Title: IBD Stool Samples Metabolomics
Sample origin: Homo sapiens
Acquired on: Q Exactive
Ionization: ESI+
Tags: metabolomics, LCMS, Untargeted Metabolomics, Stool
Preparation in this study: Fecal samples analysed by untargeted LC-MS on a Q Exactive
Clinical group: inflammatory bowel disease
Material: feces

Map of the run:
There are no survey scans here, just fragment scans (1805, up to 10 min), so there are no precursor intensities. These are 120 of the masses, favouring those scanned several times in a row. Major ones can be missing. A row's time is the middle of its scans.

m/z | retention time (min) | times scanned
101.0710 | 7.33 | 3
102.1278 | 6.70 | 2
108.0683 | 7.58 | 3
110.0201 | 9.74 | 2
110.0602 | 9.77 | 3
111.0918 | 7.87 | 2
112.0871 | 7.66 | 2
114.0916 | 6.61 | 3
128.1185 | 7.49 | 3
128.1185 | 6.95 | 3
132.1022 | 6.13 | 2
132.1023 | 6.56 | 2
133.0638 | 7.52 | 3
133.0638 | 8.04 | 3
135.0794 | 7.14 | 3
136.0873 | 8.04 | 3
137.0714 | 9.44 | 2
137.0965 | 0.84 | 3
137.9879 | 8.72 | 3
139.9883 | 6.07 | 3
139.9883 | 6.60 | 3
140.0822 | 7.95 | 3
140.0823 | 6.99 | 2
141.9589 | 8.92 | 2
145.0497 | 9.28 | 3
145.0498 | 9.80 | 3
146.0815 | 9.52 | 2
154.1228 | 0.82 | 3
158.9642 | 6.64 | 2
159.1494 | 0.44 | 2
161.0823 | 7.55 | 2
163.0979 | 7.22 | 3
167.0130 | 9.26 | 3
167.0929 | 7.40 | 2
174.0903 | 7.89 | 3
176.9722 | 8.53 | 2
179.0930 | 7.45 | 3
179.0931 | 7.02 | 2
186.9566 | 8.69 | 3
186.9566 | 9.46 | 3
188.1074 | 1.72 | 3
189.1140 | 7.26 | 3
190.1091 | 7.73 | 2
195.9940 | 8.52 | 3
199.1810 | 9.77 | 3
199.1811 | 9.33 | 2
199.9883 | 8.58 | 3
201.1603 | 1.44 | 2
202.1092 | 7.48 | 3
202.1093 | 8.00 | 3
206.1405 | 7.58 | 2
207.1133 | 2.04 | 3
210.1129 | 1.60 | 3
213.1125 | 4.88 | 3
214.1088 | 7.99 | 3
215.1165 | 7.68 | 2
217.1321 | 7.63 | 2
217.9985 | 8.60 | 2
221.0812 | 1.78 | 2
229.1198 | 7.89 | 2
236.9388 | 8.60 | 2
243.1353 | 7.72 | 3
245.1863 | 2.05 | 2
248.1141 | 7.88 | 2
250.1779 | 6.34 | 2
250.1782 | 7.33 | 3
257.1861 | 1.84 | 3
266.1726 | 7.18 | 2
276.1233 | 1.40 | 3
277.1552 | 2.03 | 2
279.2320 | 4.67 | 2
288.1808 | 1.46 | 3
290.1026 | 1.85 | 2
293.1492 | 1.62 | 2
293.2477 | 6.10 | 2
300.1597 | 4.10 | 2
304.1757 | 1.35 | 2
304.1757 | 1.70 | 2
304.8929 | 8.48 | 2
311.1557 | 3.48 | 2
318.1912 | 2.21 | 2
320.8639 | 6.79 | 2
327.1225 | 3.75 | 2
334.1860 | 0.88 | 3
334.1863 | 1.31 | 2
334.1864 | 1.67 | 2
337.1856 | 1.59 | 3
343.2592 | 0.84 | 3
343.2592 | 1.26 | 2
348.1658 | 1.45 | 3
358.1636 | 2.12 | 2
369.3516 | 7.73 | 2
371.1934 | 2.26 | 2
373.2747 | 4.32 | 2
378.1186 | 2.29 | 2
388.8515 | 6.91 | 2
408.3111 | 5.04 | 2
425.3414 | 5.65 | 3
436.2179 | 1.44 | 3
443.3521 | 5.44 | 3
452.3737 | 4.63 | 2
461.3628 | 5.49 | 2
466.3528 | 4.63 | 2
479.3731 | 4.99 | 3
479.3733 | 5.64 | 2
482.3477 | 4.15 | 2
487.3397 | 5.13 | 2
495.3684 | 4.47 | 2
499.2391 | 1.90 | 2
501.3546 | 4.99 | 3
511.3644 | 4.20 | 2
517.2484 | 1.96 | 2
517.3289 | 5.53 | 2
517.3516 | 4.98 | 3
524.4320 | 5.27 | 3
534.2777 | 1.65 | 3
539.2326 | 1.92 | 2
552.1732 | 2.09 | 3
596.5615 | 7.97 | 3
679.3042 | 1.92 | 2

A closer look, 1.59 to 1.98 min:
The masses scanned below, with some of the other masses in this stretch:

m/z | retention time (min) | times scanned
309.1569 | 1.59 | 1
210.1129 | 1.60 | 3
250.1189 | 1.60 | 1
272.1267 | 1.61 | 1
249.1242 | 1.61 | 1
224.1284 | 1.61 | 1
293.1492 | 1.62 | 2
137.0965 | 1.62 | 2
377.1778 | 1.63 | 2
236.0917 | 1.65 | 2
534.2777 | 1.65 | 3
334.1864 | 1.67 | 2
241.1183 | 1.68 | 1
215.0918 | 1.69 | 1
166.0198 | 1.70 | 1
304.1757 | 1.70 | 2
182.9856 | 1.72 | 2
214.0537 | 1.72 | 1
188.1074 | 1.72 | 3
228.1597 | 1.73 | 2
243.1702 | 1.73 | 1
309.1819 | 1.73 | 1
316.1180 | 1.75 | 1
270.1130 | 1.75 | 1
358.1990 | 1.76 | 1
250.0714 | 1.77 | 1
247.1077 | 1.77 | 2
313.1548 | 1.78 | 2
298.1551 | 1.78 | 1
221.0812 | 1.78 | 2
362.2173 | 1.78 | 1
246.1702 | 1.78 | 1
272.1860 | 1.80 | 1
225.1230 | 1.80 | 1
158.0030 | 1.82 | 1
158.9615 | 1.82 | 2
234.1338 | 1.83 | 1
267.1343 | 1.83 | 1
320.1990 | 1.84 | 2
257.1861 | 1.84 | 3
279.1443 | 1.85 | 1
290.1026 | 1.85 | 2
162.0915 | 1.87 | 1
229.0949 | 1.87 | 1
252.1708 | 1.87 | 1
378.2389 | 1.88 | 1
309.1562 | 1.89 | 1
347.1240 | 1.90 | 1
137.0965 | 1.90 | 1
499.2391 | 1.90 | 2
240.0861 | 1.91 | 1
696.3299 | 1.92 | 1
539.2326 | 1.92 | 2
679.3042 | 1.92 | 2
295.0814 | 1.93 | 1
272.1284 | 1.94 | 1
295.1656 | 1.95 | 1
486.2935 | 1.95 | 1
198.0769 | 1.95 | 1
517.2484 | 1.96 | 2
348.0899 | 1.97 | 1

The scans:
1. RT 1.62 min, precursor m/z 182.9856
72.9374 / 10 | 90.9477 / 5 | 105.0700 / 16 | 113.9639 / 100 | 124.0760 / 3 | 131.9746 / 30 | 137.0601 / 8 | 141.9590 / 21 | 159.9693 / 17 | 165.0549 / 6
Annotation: Reads as inorganic or metal-containing ion. (p = 0.80)

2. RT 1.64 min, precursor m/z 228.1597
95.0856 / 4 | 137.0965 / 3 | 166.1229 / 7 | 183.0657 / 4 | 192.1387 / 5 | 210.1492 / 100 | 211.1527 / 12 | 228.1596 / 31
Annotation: Likely formula C12H21NO3 ([M+H]+, ion C12H22NO3+). (p = 0.85).
Assigned peaks: 166.1229 = C10H16NO+ loss of C2H6O2; 192.1387 = C12H18NO+ loss of 2 H2O; 210.1492 = C12H20NO2+ loss of H2O; 228.1596 = C12H22NO3+ precursor

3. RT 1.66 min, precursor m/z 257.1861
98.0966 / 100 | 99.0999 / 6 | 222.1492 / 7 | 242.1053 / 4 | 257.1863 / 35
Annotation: Likely formula C13H24N2O3 ([M+H]+, ion C13H25N2O3+). (p = 0.95). Class: Carboxylic acids and derivatives.
Assigned peaks: 98.0966 = C6H12N+ loss of C7H13NO3; 222.1492 = C13H20NO2+ loss of H2O + NH3; 257.1863 = C13H25N2O3+ precursor

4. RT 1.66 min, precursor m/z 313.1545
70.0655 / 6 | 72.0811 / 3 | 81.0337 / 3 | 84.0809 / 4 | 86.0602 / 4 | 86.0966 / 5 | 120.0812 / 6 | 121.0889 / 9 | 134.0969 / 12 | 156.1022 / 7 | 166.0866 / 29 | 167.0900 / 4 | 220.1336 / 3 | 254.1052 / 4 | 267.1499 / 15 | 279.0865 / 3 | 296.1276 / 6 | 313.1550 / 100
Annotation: Likely formula C18H20N2O3 ([M+H]+, ion C18H21N2O3+). (p = 0.91). Class: Carboxylic acids and derivatives.
Assigned peaks: 70.0655 = C4H8N+; 72.0811 = C4H10N+; 81.0337 = C5H5O+; 84.0809 = C5H10N+; 86.0602 = C4H8NO+; 86.0966 = C5H12N+; 120.0812 = C8H10N+ loss of C10H11NO3; 121.0889 = C8H11N+•; 134.0969 = C9H12N+ loss of C9H9NO3; 156.1022 = C8H14NO2+ loss of C10H7NO; 166.0866 = C9H12NO2+ loss of C9H9NO; 220.1336 = C13H18NO2+ loss of C5H3NO; 254.1052 = C15H14N2O2+•; 267.1499 = C17H19N2O+ loss of CH2O2; 296.1276 = C18H18NO3+ loss of NH3; 313.1550 = C18H21N2O3+ precursor
Chance of each structure for C18H20N2O3 [M+H]+: Phe-Phe, NC(Cc1ccccc1)C(=O)NC(Cc1ccccc1)C(=O)O: 0.13; something else: 0.87

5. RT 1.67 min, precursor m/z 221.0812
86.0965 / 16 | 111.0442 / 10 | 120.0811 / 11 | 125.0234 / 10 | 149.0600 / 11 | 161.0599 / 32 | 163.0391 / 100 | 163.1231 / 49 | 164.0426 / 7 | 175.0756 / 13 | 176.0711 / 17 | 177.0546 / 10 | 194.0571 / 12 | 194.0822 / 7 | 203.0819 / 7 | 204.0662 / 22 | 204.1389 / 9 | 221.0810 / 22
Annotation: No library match. No confident formula. Neutral losses: CH2O2 to 175.0756, C2H4O2 to 161.0599. Small ions: 125.0234 C6H5O3+, 111.0442 C6H7O2+, 86.0965 C5H12N+.

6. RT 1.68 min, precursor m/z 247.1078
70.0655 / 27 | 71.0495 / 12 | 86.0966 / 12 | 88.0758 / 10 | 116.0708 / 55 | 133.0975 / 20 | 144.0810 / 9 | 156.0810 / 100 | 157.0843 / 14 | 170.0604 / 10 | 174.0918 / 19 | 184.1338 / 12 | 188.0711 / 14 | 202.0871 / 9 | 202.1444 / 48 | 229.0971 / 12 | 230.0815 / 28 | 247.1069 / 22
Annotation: Likely formula C13H14N2O3 ([M+H]+, ion C13H15N2O3+). (p = 0.90).
Assigned peaks: 70.0655 = C4H8N+ loss of C9H7NO3; 71.0495 = C4H7O+ loss of C9H8N2O2; 88.0758 = C4H10NO+ loss of C9H5NO2; 116.0708 = C5H10NO2+ loss of C8H5NO; 144.0810 = C10H10N+ loss of C3H5NO3; 156.0810 = C11H10N+ loss of C2H5NO3; 170.0604 = C11H8NO+ loss of C2H7NO2; 174.0918 = C11H12NO+ loss of C2H3NO2; 188.0711 = C11H10NO2+ loss of C2H5NO; 202.0871 = C12H12NO2+ loss of CH3NO; 229.0971 = C13H13N2O2+ loss of H2O; 230.0815 = C13H12NO3+ loss of NH3; 247.1069 = C13H15N2O3+ precursor
Chance of each structure for C13H14N2O3 [M+H]+: O=C(O)C1Cc2c([nH]c3ccccc23)C(CO)N1: 0.20; something else: 0.80

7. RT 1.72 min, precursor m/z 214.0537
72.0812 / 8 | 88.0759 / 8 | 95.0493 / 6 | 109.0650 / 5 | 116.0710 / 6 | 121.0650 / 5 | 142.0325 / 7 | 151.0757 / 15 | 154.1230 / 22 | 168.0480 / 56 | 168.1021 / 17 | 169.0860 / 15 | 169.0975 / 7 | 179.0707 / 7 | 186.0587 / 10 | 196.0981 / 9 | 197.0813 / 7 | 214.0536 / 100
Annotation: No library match. No confident formula. Neutral losses: CO to 186.0587, CH2O2 to 168.0480. Small ions: 151.0757 C9H11O2+, 121.0650 C8H9O+, 116.0710 C5H10NO2+, 109.0650 C7H9O+, 95.0493 C6H7O+, 88.0759 C4H10NO+, 72.0812 C4H10N+.

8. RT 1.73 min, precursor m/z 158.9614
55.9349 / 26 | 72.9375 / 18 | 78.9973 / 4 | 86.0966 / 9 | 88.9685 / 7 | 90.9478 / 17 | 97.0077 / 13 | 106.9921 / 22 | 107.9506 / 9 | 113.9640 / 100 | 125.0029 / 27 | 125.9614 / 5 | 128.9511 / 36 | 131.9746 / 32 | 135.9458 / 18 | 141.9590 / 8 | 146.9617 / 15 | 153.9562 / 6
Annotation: Reads as salt cluster ion. (p = 0.80)

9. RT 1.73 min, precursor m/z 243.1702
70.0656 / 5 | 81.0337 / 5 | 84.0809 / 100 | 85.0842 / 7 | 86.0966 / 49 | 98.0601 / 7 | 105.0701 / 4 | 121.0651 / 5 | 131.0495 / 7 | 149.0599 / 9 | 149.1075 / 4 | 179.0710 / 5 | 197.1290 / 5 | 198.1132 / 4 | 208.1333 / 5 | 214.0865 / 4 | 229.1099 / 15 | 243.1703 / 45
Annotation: Likely formula C12H22N2O3 ([M+H]+, ion C12H23N2O3+). (p = 0.82). Class: Carboxylic acids and derivatives.
Assigned peaks: 70.0656 = C4H8N+ loss of C8H15NO3; 81.0337 = C5H5O+ loss of C7H18N2O2; 84.0809 = C5H10N+ loss of C7H13NO3; 86.0966 = C5H12N+ loss of C7H11NO3; 98.0601 = C5H8NO+ loss of C7H15NO2; 105.0701 = C8H9+; 121.0651 = C8H9O+; 131.0495 = C9H7O+; 197.1290 = C10H17N2O2+ loss of C2H6O; 208.1333 = C12H18NO2+ loss of H2O + NH3; 243.1703 = C12H23N2O3+ precursor

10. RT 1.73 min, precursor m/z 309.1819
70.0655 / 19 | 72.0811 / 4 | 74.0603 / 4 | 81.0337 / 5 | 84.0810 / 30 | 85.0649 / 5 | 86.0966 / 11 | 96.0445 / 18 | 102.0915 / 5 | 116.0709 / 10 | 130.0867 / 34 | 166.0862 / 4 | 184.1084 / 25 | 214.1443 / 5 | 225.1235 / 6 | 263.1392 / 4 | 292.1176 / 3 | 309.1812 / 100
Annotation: Best ion formula, uncertain: C16H25N2O4+. (p = 0.64).
Assigned peaks: 70.0655 = C4H8N+; 72.0811 = C4H10N+; 74.0603 = C3H8NO+; 81.0337 = C5H5O+; 84.0810 = C5H10N+; 85.0649 = C5H9O+; 86.0966 = C5H12N+; 96.0445 = C5H6NO+; 102.0915 = C5H12NO+; 116.0709 = C5H10NO2+ loss of C11H15NO2; 130.0867 = C6H12NO2+ loss of C10H13NO2; 166.0862 = C9H12NO2+ loss of C7H13NO2; 214.1443 = C11H20NO3+ loss of C5H5NO; 225.1235 = C11H17N2O3+ loss of C5H8O; 263.1392 = C14H19N2O3+ loss of C2H6O; 309.1812 = C16H25N2O4+ precursor

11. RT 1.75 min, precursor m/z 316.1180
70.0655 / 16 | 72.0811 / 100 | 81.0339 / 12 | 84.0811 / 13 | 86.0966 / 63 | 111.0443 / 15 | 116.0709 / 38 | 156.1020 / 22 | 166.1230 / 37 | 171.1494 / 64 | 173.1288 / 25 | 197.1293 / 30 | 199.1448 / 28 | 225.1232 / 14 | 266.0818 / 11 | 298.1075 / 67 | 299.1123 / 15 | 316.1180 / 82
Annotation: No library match. No confident formula. Neutral losses: H2O to 298.1075. Small ions: 173.1288 C8H17N2O2+, 171.1494 C9H19N2O+, 116.0709 C5H10NO2+, 111.0443 C6H7O2+, 86.0966 C5H12N+, 84.0811 C5H10N+, 81.0339 C5H5O+, 72.0811 C4H10N+, 70.0655 C4H8N+.

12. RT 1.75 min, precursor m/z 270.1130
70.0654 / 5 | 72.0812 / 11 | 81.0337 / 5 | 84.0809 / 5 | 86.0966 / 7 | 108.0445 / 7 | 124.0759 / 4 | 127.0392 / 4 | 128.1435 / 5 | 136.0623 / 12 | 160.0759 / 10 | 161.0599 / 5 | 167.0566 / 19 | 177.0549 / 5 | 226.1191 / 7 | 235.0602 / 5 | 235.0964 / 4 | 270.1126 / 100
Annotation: Best ion formula, uncertain: C16H16NO3+. Another ion of the same compound would help confirm this.

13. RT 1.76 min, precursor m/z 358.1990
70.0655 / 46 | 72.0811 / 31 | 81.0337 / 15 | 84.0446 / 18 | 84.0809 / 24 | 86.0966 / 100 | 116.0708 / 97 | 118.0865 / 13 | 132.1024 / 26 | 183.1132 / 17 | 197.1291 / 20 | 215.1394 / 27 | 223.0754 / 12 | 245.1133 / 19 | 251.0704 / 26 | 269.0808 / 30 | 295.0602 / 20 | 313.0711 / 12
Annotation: Likely formula C16H27N3O6 ([M+H]+, ion C16H28N3O6+). (p = 0.94). Class: Carboxylic acids and derivatives.
Assigned peaks: 70.0655 = C4H8N+; 72.0811 = C4H10N+; 81.0337 = C5H5O+; 84.0446 = C4H6NO+; 84.0809 = C5H10N+; 86.0966 = C5H12N+; 116.0708 = C5H10NO2+; 118.0865 = C5H12NO2+; 132.1024 = C6H14NO2+; 183.1132 = C9H15N2O2+ loss of C7H13NO4; 197.1291 = C10H17N2O2+ loss of C6H11NO4; 215.1394 = C10H19N2O3+ loss of C6H9NO3; 245.1133 = C10H17N2O5+ loss of C6H11NO

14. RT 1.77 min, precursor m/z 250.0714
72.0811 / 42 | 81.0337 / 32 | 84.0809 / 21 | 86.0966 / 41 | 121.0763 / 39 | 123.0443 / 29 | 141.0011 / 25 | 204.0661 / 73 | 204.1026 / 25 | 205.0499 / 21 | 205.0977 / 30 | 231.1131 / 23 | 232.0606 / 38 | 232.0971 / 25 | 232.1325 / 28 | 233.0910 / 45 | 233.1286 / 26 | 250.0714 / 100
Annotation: Ion formula C12H12NO5+; adduct and structure open.

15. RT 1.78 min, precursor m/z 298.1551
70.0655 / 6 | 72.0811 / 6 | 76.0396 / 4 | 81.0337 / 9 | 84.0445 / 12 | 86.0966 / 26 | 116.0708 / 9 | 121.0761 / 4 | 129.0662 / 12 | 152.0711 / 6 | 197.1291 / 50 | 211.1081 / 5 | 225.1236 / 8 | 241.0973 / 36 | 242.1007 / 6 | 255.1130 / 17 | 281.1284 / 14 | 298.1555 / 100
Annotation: Likely formula C17H19N3O2 ([M+H]+, ion C17H20N3O2+). (p = 0.80).
Assigned peaks: 70.0655 = C4H8N+; 72.0811 = C4H10N+; 76.0396 = C2H6NO2+; 81.0337 = C5H5O+; 84.0445 = C4H6NO+; 86.0966 = C5H12N+; 116.0708 = C5H10NO2+ loss of C12H10N2; 121.0761 = C7H9N2+ loss of C10H11NO2; 129.0662 = C5H9N2O2+ loss of C12H11N; 152.0711 = C8H10NO2+ loss of C9H10N2; 241.0973 = C14H13N2O2+ loss of C3H7N; 255.1130 = C15H15N2O2+ loss of C2H5N; 281.1284 = C17H17N2O2+ loss of NH3; 298.1555 = C17H20N3O2+ precursor

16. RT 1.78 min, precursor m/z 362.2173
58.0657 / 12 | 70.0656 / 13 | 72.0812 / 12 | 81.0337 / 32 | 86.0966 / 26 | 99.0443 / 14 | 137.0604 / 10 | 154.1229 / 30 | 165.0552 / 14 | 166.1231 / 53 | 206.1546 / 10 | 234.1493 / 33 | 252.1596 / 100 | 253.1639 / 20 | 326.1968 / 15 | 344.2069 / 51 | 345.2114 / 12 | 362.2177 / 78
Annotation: Best ion formula, uncertain: C17H32NO7+. (p = 0.78).
Assigned peaks: 58.0657 = C3H8N+; 70.0656 = C4H8N+; 72.0812 = C4H10N+; 81.0337 = C5H5O+; 86.0966 = C5H12N+; 99.0443 = C5H7O2+; 137.0604 = C8H9O2+; 154.1229 = C9H16NO+; 165.0552 = C9H9O3+; 166.1231 = C10H16NO+ loss of C7H16O6; 234.1493 = C14H20NO2+; 252.1596 = C14H22NO3+; 326.1968 = C17H28NO5+ loss of 2 H2O; 344.2069 = C17H30NO6+ loss of H2O; 362.2177 = C17H32NO7+ precursor

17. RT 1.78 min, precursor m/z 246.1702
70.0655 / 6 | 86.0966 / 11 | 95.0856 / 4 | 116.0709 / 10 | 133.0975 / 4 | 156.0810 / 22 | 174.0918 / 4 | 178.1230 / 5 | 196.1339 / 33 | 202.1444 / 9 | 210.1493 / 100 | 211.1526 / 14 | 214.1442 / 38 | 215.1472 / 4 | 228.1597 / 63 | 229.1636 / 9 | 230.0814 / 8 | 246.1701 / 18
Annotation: Ion formula C12H24NO4+; adduct and structure open. (p = 1.00).
Assigned peaks: 70.0655 = C4H8N+ loss of C8H16O4; 86.0966 = C5H12N+ loss of C7H12O4; 116.0709 = C5H10NO2+ loss of C7H14O2; 178.1230 = C11H16NO+; 196.1339 = C11H18NO2+; 202.1444 = C10H20NO3+ loss of C2H4O; 210.1493 = C12H20NO2+ loss of 2 H2O; 214.1442 = C11H20NO3+ loss of CH4O; 228.1597 = C12H22NO3+ loss of H2O; 246.1701 = C12H24NO4+ precursor

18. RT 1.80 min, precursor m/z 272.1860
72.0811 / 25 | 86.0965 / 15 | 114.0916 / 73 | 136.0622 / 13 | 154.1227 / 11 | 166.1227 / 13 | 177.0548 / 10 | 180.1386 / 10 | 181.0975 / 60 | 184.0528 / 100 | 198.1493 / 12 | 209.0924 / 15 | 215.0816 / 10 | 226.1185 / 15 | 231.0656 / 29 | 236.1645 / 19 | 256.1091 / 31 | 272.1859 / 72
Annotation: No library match. No confident formula. Neutral losses: 2 H2O to 236.1645. Small ions: 166.1227 C10H16NO+, 154.1227 C9H16NO+, 136.0622 C5H6N5+, 114.0916 C6H12NO+, 86.0965 C5H12N+, 72.0811 C4H10N+.

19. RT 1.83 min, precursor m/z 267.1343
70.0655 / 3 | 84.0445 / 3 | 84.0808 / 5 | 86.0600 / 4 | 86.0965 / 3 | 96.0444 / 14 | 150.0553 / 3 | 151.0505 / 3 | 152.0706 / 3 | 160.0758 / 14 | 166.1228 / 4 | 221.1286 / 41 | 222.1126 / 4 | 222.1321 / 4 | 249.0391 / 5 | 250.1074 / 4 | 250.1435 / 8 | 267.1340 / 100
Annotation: Ion formula C13H19N2O4+; adduct and structure open. (p = 0.96). Class: Carboxylic acids and derivatives.
Assigned peaks: 70.0655 = C4H8N+ loss of C9H11NO4; 84.0445 = C4H6NO+ loss of C9H13NO3; 84.0808 = C5H10N+ loss of C8H9NO4; 86.0600 = C4H8NO+ loss of C9H11NO3; 86.0965 = C5H12N+ loss of C8H7NO4; 96.0444 = C5H6NO+ loss of C8H13NO3; 150.0553 = C8H8NO2+ loss of C5H11NO2; 151.0505 = C7H7N2O2+ loss of C6H12O2; 152.0706 = C8H10NO2+ loss of C5H9NO2; 160.0758 = C10H10NO+ loss of C3H9NO3; 166.1228 = C10H16NO+ loss of C3H3NO3; 221.1286 = C12H17N2O2+ loss of CH2O2; 222.1126 = C12H16NO3+ loss of CH3NO; 250.1074 = C13H16NO4+ loss of NH3; 267.1340 = C13H19N2O4+ precursor
Chance of each structure for C13H18N2O4 [M+H]+: CC(CC(N)=O)NC(Cc1ccc(O)cc1)C(=O)O: 0.09; 2-(4-aminobutanoylamino)-3-(4-hydroxyphenyl)propanoic acid, NCCCC(=O)NC(Cc1ccc(O)cc1)C(=O)O: 0.08; something else: 0.83

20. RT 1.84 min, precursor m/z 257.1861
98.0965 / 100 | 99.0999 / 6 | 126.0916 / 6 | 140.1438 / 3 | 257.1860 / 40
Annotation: Likely formula C13H24N2O3 ([M+H]+, ion C13H25N2O3+). (p = 0.95). Class: Carboxylic acids and derivatives.
Assigned peaks: 98.0965 = C6H12N+ loss of C7H13NO3; 126.0916 = C7H12NO+ loss of C6H13NO2; 257.1860 = C13H25N2O3+ precursor

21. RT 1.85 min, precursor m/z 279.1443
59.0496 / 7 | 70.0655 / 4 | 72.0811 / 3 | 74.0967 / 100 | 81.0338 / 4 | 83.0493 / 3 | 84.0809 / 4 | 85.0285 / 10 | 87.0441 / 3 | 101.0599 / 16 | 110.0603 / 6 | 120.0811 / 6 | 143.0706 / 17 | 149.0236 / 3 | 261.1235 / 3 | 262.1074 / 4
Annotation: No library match. No confident formula. Small ions: 143.0706 C7H11O3+, 120.0811 C8H10N+, 110.0603 C6H8NO+, 101.0599 C5H9O2+, 85.0285 C4H5O2+, 74.0967 C4H12N+, 59.0496 C3H7O+.

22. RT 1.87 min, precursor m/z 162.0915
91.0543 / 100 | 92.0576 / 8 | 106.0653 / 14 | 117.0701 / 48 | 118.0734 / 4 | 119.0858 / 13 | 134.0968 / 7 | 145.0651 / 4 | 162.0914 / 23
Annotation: Ion formula C10H12NO+; adduct and structure open. Possibly formed in the source. (p = 1.00).
Assigned peaks: 91.0543 = C7H7+ loss of C3H5NO; 106.0653 = C7H8N+ loss of C3H4O; 117.0701 = C9H9+ loss of CH3NO; 119.0858 = C9H11+ loss of HNCO; 134.0968 = C9H12N+ loss of CO; 162.0914 = C10H12NO+ precursor

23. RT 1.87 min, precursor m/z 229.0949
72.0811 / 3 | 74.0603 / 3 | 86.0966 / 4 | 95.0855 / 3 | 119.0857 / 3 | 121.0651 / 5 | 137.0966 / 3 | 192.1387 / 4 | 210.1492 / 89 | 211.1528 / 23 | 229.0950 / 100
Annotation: Ion formula C11H14N2NaO2+; adduct and structure open. Another ion of the same compound would help confirm this.

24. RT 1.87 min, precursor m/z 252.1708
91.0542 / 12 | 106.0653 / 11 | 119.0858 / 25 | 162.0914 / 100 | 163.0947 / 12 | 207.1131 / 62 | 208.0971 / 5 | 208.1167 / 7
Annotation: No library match. Candidate ion formulas, none certain: C13H22N3O2+ 0.78. The first would be C13H21N3O2 as [M+H]+. Assuming C13H22N3O2+: fragments: 207.1131 C11H15N2O2+, 162.0914 C10H12NO+, 119.0858 C9H11+, 106.0653 C7H8N+, 91.0542 C7H7+. Neutral losses: C2H7N to 207.1131.

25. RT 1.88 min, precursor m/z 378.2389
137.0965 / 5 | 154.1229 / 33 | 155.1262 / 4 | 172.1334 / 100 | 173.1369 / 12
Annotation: Best ion formula, uncertain: C20H32N3O4+. (p = 0.55).
Assigned peaks: 137.0965 = C9H13O+; 154.1229 = C9H16NO+; 172.1334 = C9H18NO2+

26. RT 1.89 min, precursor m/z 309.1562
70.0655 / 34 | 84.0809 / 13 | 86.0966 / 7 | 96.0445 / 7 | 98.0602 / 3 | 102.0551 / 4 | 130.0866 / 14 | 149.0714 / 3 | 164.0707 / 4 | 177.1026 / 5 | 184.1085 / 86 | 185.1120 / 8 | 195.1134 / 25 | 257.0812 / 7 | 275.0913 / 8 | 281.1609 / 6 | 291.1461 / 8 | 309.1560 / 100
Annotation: Likely formula C14H20N4O4 ([M+H]+, ion C14H21N4O4+). (p = 0.72).
Assigned peaks: 70.0655 = C4H8N+; 84.0809 = C5H10N+; 86.0966 = C5H12N+; 96.0445 = C5H6NO+; 102.0551 = C4H8NO2+; 130.0866 = C6H12NO2+ loss of C8H9N3O2; 164.0707 = C9H10NO2+ loss of C5H11N3O2; 177.1026 = C10H13N2O+ loss of C4H8N2O3; 184.1085 = C8H14N3O2+ loss of C6H7NO2; 195.1134 = C10H15N2O2+ loss of C4H6N2O2; 281.1609 = C13H21N4O3+ loss of CO; 291.1461 = C14H19N4O3+ loss of H2O; 309.1560 = C14H21N4O4+ precursor
Chance of each structure for C14H20N4O4 [M+H]+: O=C1NCC(=O)N2CCCC2C(=O)NCC(=O)N2CCCC12: 0.26; O=C1CNC(=O)C2CCCN2C(=O)C2CCCN2C(=O)CN1 (in silico): 0.08; something else: 0.66

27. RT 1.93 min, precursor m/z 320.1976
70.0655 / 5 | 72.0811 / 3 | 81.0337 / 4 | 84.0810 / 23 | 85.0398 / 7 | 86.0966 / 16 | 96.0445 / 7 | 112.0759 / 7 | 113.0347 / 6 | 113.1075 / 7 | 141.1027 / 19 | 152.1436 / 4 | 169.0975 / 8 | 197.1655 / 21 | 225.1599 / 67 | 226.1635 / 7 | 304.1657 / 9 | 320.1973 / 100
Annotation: Ion formula C17H26N3O3+; adduct and structure open. (p = 0.95).
Assigned peaks: 70.0655 = C4H8N+; 72.0811 = C4H10N+; 81.0337 = C5H5O+; 84.0810 = C5H10N+; 85.0398 = C3H5N2O+; 86.0966 = C5H12N+; 96.0445 = C5H6NO+; 112.0759 = C6H10NO+; 113.0347 = C4H5N2O2+; 113.1075 = C6H13N2+; 141.1027 = C7H13N2O+ loss of C10H13NO2; 152.1436 = C10H18N+ loss of C7H8N2O3; 169.0975 = C8H13N2O2+ loss of C9H13NO; 197.1655 = C11H21N2O+ loss of C6H5NO2; 225.1599 = C12H21N2O2+ loss of C5H5NO; 304.1657 = C16H22N3O3+ loss of CH4; 320.1973 = C17H26N3O3+ precursor

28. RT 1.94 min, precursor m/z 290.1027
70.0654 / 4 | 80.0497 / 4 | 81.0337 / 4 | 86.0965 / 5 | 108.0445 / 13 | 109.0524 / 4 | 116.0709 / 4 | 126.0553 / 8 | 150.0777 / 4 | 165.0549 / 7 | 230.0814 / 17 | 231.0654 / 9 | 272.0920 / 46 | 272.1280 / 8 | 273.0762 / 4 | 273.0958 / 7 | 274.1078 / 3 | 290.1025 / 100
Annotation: Ion formula C15H16NO5+; adduct and structure open. (p = 0.97).
Assigned peaks: 70.0654 = C4H8N+; 80.0497 = C5H6N+; 81.0337 = C5H5O+; 108.0445 = C6H6NO+ loss of C9H10O4; 116.0709 = C5H10NO2+ loss of C10H6O3; 126.0553 = C6H8NO2+ loss of C9H8O3; 165.0549 = C9H9O3+ loss of C6H7NO2; 230.0814 = C13H12NO3+ loss of C2H4O2; 231.0654 = C13H11O4+ loss of C2H5NO; 272.0920 = C15H14NO4+ loss of H2O; 273.0762 = C15H13O5+ loss of NH3; 290.1025 = C15H16NO5+ precursor

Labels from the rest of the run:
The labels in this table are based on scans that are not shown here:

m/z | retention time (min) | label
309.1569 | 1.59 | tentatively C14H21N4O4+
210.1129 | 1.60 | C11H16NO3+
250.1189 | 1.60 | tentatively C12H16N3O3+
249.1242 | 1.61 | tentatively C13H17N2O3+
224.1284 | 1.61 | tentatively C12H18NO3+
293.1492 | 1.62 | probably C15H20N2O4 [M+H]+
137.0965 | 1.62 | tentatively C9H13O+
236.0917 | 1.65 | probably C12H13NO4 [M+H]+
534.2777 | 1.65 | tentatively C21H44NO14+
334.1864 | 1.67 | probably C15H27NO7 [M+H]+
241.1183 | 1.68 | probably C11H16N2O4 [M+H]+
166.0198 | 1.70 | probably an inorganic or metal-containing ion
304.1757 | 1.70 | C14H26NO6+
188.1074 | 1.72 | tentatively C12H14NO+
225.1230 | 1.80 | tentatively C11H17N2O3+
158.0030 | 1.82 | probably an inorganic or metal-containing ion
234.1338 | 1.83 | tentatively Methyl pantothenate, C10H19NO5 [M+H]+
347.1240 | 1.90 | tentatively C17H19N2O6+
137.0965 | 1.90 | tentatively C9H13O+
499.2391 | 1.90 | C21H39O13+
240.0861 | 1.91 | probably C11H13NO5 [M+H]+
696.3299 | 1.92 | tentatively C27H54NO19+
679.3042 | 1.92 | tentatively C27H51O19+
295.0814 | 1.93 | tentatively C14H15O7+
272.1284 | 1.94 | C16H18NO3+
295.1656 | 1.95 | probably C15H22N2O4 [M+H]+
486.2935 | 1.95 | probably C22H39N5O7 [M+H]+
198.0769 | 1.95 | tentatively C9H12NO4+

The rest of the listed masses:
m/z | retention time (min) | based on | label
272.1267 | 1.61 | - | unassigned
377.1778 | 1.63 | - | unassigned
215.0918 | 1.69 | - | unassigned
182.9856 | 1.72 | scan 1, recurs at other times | probably an inorganic or metal-containing ion (perhaps background, or a peak's tail)
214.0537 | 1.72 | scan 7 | unassigned
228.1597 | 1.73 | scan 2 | probably C12H21NO3 [M+H]+
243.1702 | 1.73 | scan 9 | probably C12H22N2O3 [M+H]+
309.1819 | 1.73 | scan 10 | tentatively C16H25N2O4+
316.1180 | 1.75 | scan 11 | unassigned
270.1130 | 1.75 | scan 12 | tentatively C16H16NO3+
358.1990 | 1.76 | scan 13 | probably C16H27N3O6 [M+H]+
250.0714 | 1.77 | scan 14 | probably C12H12NO5+
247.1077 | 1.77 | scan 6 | probably C13H14N2O3 [M+H]+
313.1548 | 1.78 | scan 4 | probably C18H20N2O3 [M+H]+
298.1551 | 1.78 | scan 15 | probably C17H19N3O2 [M+H]+
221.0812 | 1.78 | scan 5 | unassigned
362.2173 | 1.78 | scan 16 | tentatively C17H32NO7+
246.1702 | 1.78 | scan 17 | C12H24NO4+
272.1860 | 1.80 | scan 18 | unassigned
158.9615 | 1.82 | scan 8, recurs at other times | probably a salt cluster ion (perhaps background, or a peak's tail)
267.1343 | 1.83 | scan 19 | C13H19N2O4+
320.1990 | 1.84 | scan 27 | C17H26N3O3+
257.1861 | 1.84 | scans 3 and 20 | probably C13H24N2O3 [M+H]+
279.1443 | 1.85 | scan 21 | unassigned
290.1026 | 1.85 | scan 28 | C15H16NO5+
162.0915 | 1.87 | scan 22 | C10H12NO+
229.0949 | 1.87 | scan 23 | probably C11H14N2NaO2+
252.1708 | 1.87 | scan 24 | unassigned
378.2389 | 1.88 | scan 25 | tentatively C20H32N3O4+
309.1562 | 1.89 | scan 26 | probably C14H20N4O4 [M+H]+
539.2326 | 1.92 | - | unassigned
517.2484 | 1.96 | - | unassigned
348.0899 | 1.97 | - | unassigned